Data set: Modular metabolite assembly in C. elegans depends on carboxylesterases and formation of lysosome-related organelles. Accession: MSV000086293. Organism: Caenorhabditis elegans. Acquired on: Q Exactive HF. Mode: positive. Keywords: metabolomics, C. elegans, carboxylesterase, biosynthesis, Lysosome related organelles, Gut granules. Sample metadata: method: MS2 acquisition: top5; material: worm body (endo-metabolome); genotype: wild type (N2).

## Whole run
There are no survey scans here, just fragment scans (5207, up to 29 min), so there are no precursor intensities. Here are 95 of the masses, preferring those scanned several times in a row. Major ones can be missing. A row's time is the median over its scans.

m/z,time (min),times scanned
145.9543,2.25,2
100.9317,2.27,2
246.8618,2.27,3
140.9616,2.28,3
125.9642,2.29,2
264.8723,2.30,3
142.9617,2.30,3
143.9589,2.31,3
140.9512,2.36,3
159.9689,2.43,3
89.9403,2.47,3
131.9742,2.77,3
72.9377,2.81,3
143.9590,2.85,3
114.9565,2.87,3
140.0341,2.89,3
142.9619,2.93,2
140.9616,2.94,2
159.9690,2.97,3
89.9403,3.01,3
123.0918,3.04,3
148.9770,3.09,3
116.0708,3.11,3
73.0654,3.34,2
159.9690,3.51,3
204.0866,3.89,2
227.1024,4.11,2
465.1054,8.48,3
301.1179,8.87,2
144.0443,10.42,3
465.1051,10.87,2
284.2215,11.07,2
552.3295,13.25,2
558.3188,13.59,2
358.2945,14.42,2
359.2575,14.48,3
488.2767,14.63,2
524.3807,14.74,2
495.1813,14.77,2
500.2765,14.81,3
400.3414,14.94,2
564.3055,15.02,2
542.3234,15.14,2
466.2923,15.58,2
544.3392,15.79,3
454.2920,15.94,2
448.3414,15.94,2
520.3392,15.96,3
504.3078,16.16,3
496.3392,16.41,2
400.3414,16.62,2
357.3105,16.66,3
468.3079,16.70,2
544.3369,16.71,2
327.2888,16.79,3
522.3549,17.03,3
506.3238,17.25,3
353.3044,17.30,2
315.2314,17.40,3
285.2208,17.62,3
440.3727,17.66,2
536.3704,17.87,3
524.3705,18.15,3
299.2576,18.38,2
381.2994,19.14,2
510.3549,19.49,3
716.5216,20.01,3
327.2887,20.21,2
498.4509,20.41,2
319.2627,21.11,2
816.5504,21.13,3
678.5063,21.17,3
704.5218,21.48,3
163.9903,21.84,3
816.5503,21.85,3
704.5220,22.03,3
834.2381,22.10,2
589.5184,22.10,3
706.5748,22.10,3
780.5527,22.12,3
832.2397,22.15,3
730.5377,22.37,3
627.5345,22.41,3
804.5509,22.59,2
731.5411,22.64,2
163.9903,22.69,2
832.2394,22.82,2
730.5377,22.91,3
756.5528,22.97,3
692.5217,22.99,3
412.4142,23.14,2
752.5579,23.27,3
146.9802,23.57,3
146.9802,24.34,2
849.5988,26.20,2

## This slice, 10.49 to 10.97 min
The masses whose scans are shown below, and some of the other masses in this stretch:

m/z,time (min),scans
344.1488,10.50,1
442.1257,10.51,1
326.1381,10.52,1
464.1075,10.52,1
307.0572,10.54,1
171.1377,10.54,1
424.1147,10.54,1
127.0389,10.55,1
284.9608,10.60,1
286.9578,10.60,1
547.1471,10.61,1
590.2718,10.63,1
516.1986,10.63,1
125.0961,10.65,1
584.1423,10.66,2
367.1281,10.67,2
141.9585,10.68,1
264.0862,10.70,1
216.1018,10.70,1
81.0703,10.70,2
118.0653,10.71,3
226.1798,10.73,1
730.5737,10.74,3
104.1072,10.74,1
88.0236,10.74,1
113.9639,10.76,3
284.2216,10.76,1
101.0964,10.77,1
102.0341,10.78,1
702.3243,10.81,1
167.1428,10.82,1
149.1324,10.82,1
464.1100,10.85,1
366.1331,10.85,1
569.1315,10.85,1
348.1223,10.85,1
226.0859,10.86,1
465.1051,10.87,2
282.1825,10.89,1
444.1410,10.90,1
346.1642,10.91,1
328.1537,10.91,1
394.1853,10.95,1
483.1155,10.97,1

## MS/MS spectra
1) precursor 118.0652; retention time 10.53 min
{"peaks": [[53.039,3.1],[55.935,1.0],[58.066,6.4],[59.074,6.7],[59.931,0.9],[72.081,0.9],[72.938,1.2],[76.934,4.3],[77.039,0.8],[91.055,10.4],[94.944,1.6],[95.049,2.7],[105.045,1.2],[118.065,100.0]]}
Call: Composition C8H8N+; not identified further.

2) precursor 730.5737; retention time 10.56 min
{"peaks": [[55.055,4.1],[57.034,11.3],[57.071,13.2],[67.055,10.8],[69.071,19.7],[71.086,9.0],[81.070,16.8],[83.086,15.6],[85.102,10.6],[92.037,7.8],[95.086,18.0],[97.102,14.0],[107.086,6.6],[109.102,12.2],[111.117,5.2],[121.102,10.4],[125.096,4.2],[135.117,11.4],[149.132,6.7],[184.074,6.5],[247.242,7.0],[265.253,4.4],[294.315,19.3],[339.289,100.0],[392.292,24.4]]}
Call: Composition C41H81NO7P+; not identified further. Estimated probability 1.00.
Peaks:
- 55.055: C4H7+
- 57.034: C3H5O+
- 57.071: C4H9+
- 67.055: C5H7+
- 69.071: C5H9+
- 71.086: C5H11+
- 81.070: C6H9+
- 83.086: C6H11+
- 85.102: C6H13+
- 95.086: C7H11+
- 97.102: C7H13+
- 107.086: C8H11+
- 109.102: C8H13+
- 111.117: C8H15+
- 121.102: C9H13+
- 125.096: C8H13O+
- 135.117: C10H15+
- 149.132: C11H17+
- 184.074: C5H15NO4P+
- 265.253: C18H33O+

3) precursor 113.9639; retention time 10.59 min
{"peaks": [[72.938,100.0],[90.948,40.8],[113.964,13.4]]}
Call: Reads as iron adduct ion (FeC2H4NO+). Estimated probability 0.97.

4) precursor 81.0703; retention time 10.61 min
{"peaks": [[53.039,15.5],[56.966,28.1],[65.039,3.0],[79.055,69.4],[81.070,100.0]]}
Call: Neutral losses: C2H4 to 53.039. Fragments with one fitting formula: 79.055 C6H7+.

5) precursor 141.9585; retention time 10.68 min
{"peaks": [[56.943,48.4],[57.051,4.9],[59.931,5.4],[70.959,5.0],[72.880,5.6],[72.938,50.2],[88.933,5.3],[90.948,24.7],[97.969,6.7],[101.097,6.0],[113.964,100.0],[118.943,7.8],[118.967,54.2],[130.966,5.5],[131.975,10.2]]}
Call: Likely inorganic or metal-containing ion. Estimated probability 0.80.

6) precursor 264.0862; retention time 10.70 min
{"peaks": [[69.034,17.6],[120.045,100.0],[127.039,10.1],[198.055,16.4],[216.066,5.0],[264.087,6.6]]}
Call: Ion formula probably C13H14NO5+. Estimated probability 0.86.
Peaks:
- 69.034: C4H5O+
- 120.045: C7H6NO+
- 127.039: C6H7O3+
- 198.055: C12H8NO2+
- 216.066: C12H10NO3+
- 264.087: C13H14NO5+ precursor

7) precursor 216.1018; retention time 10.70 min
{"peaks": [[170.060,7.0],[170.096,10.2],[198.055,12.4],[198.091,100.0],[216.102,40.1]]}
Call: Likely formula C13H13NO2 ([M+H]+, ion C13H14NO2+). Estimated probability 0.98.
Peaks:
- 170.060: C11H8NO+
- 170.096: C12H12N+
- 198.091: C13H12NO+
- 216.102: C13H14NO2+ precursor

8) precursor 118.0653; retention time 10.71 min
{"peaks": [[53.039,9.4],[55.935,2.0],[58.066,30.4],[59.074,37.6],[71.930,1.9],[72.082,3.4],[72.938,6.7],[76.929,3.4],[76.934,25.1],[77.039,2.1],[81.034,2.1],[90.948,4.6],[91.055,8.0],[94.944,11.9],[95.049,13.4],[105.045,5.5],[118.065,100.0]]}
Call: Composition C8H8N+; not identified further.

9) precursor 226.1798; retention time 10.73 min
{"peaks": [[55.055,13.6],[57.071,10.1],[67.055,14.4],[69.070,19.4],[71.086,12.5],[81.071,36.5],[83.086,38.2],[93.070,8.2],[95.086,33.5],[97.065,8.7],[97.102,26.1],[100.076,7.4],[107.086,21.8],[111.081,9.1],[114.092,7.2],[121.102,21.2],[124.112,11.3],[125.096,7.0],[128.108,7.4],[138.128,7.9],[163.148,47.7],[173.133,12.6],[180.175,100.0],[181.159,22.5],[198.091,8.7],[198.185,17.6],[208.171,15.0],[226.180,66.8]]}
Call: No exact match. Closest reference: FA 13:1;O2 ([M+H-H2O]+ 227.1642), shifted by -0.9840 (+HN -O). That gives C13H24NO2+. Probably O replaced by NH (such as acid to amide); the site is not known. The scaffold is a hypothesis.
Peaks:
- 55.055: C4H7+
- 57.071: C4H9+
- 67.055: C5H7+
- 69.070: C5H9+
- 71.086: C5H11+
- 81.071: C6H9+
- 83.086: C6H11+
- 93.070: C7H9+
- 95.086: C7H11+
- 97.065: C6H9O+
- 97.102: C7H13+
- 100.076: C5H10NO+
- 107.086: C8H11+
- 111.081: C7H11O+
- 114.092: C6H12NO+
- 121.102: C9H13+
- 124.112: C8H14N+
- 125.096: C8H13O+
- 128.108: C7H14NO+
- 138.128: C9H16N+
- 163.148: C12H19+
- 180.175: C12H22N+
- 181.159: C12H21O+
- 226.180: C13H24NO2+ precursor

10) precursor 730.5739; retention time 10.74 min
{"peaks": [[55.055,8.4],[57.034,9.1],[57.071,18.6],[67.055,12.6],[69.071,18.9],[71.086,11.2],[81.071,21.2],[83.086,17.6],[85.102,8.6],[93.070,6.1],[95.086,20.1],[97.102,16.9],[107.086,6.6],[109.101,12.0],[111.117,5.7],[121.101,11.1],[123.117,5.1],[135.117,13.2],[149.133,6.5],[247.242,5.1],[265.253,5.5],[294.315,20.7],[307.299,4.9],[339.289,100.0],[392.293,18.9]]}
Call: Composition C41H81NO7P+; not identified further. Estimated probability 1.00.
Peaks:
- 55.055: C4H7+
- 57.034: C3H5O+
- 57.071: C4H9+
- 67.055: C5H7+
- 69.071: C5H9+
- 71.086: C5H11+
- 81.071: C6H9+
- 83.086: C6H11+
- 85.102: C6H13+
- 93.070: C7H9+
- 95.086: C7H11+
- 97.102: C7H13+
- 107.086: C8H11+
- 109.101: C8H13+
- 111.117: C8H15+
- 121.101: C9H13+
- 123.117: C9H15+
- 135.117: C10H15+
- 149.133: C11H17+
- 247.242: C18H31+
- 265.253: C18H33O+
- 392.293: C20H43NO4P+

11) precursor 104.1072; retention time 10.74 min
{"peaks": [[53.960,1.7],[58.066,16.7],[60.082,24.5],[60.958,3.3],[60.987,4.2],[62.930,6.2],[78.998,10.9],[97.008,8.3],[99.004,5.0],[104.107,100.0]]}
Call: [M]+ of C5H14NO; probably Choline, C[N+](C)(C)CCO or a near isomer. Estimated probability 0.74.
Structure candidates for C5H14NO [M]+, most likely first:
- Choline, C[N+](C)(C)CCO, p=0.46
- other, p=0.54
Peaks:
- 58.066: C3H8N+
- 60.082: C3H10N+
- 104.107: C5H14NO+ precursor

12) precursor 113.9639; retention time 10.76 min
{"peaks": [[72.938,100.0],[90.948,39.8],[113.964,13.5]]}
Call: Reads as iron adduct ion (FeC2H4NO+). Estimated probability 0.97.

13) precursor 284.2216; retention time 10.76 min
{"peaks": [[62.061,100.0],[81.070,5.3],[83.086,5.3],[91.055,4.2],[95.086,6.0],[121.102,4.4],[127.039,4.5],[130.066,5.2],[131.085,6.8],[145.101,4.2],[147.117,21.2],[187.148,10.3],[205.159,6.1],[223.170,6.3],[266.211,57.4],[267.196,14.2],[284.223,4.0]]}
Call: Likely formula C16H29NO3 ([M+H]+, ion C16H30NO3+). Estimated probability 0.84.
Peaks:
- 62.061: C2H8NO+
- 81.070: C6H9+
- 83.086: C6H11+
- 91.055: C7H7+
- 95.086: C7H11+
- 121.102: C9H13+
- 127.039: C6H7O3+
- 130.066: C9H8N+
- 131.085: C10H11+
- 145.101: C11H13+
- 147.117: C11H15+
- 187.148: C14H19+
- 205.159: C14H21O+
- 223.170: C14H23O2+
- 266.211: C16H28NO2+
- 267.196: C16H27O3+
- 284.223: C16H30NO3+ precursor

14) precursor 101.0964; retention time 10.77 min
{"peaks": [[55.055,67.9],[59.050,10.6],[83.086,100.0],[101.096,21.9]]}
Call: Likely formula C6H12O ([M+H]+, ion C6H13O+). Estimated probability 0.89.
Structure candidates for C6H12O [M+H]+, most likely first:
- Ethyl isopropyl ketone, CCC(=O)C(C)C, p=0.12
- Methyl isobutyl ketone, CC(=O)CC(C)C, p=0.03
- other, p=0.85
Peaks:
- 55.055: C4H7+
- 59.050: C3H7O+
- 83.086: C6H11+
- 101.096: C6H13O+ precursor

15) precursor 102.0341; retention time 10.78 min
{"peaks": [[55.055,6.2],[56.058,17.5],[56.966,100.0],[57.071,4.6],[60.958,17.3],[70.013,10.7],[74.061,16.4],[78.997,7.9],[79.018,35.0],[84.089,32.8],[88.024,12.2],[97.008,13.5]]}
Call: Not annotated.

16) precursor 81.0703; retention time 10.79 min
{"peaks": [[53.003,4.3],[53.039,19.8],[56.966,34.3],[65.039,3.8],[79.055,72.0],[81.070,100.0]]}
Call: Neutral losses: C2H4 to 53.039. Fragments with one fitting formula: 79.055 C6H7+, 65.039 C5H5+.

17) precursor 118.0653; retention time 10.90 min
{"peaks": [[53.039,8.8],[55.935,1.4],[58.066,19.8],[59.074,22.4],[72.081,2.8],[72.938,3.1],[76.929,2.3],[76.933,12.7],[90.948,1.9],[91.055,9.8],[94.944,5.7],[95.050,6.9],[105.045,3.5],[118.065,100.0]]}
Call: Composition C8H8N+; not identified further.

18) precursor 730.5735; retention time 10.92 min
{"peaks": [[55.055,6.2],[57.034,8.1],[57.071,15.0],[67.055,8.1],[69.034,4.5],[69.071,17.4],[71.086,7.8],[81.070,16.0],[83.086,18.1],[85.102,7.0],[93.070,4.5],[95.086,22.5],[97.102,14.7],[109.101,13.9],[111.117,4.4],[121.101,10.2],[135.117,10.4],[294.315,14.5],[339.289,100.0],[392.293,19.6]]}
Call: Composition C41H81NO7P+; not identified further. Estimated probability 1.00.
Peaks:
- 55.055: C4H7+
- 57.034: C3H5O+
- 57.071: C4H9+
- 67.055: C5H7+
- 69.034: C4H5O+
- 69.071: C5H9+
- 71.086: C5H11+
- 81.070: C6H9+
- 83.086: C6H11+
- 85.102: C6H13+
- 93.070: C7H9+
- 95.086: C7H11+
- 97.102: C7H13+
- 109.101: C8H13+
- 111.117: C8H15+
- 121.101: C9H13+
- 135.117: C10H15+
- 392.293: C20H43NO4P+

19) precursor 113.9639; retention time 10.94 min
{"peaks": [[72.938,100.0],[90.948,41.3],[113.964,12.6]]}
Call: Reads as iron adduct ion (FeC2H4NO+). Estimated probability 0.97.

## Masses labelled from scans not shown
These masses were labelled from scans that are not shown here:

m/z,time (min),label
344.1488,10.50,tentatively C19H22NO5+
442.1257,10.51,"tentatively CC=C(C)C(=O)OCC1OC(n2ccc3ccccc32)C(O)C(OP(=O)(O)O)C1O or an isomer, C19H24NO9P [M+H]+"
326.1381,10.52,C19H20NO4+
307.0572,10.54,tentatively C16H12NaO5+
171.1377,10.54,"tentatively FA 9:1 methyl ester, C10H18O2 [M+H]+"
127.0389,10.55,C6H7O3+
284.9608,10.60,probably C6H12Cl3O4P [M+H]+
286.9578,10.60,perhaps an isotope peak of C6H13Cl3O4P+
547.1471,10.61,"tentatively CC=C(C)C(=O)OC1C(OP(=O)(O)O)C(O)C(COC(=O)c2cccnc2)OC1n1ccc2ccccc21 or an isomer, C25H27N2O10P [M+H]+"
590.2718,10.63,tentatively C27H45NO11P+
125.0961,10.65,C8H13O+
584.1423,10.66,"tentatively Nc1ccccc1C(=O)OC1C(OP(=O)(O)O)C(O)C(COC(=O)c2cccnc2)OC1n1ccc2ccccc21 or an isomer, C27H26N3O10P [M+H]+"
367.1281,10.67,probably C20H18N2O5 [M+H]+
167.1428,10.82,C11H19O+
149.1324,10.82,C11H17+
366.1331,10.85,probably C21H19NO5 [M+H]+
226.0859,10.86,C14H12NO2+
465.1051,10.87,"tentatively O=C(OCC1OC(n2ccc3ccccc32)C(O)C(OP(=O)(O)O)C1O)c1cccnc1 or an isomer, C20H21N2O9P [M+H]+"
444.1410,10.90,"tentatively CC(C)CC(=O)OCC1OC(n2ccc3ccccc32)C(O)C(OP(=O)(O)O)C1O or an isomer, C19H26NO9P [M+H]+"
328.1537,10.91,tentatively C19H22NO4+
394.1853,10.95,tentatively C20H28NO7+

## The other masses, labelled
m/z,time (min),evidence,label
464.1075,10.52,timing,probably [M+Na]+ of the molecule that gives 442.1257 (C19H24NO9P)
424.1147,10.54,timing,probably [M+H-H2O]+ of the molecule that gives 442.1257 (C19H24NO9P)
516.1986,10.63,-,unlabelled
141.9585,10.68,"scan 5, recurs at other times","probably an inorganic or metal-containing ion (perhaps background, or a peak's tail)"
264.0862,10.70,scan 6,tentatively C13H14NO5+
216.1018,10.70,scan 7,probably C13H13NO2 [M+H]+
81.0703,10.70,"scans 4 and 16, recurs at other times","unlabelled (perhaps background, or a peak's tail)"
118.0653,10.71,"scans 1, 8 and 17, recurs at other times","probably C8H8N+ (perhaps background, or a peak's tail)"
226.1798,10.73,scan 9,C13H24NO2+
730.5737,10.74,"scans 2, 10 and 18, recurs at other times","C41H81NO7P+ (perhaps background, or a peak's tail)"
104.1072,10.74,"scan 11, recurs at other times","likely Choline or an isomer, C5H14NO [M]+ (perhaps background, or a peak's tail)"
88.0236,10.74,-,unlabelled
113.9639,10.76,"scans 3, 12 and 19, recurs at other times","probably an iron adduct ion (perhaps background, or a peak's tail)"
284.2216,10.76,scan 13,probably C16H29NO3 [M+H]+
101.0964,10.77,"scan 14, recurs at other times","probably C6H12O [M+H]+ (perhaps background, or a peak's tail)"
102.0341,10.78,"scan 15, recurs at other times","unlabelled (perhaps background, or a peak's tail)"
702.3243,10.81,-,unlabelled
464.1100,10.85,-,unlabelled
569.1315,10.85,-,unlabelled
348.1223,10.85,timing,probably [M+H-H2O]+ of the molecule that gives 366.1331 (C21H19NO5)
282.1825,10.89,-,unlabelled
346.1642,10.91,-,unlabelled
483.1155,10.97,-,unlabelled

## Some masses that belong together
- At 10.51 min, 3 masses probably come from one molecule, tentatively CC=C(C)C(=O)OCC1OC(n2ccc3ccccc32)C(O)C(OP(=O)(O)O)C1O or an isomer (C19H24NO9P): 442.1257 [M+H]+, 464.1075 [M+Na]+ and 424.1147 [M+H-H2O]+.
- At 10.85 min, 2 masses probably come from one molecule, C21H19NO5: 366.1331 [M+H]+ and 348.1223 [M+H-H2O]+.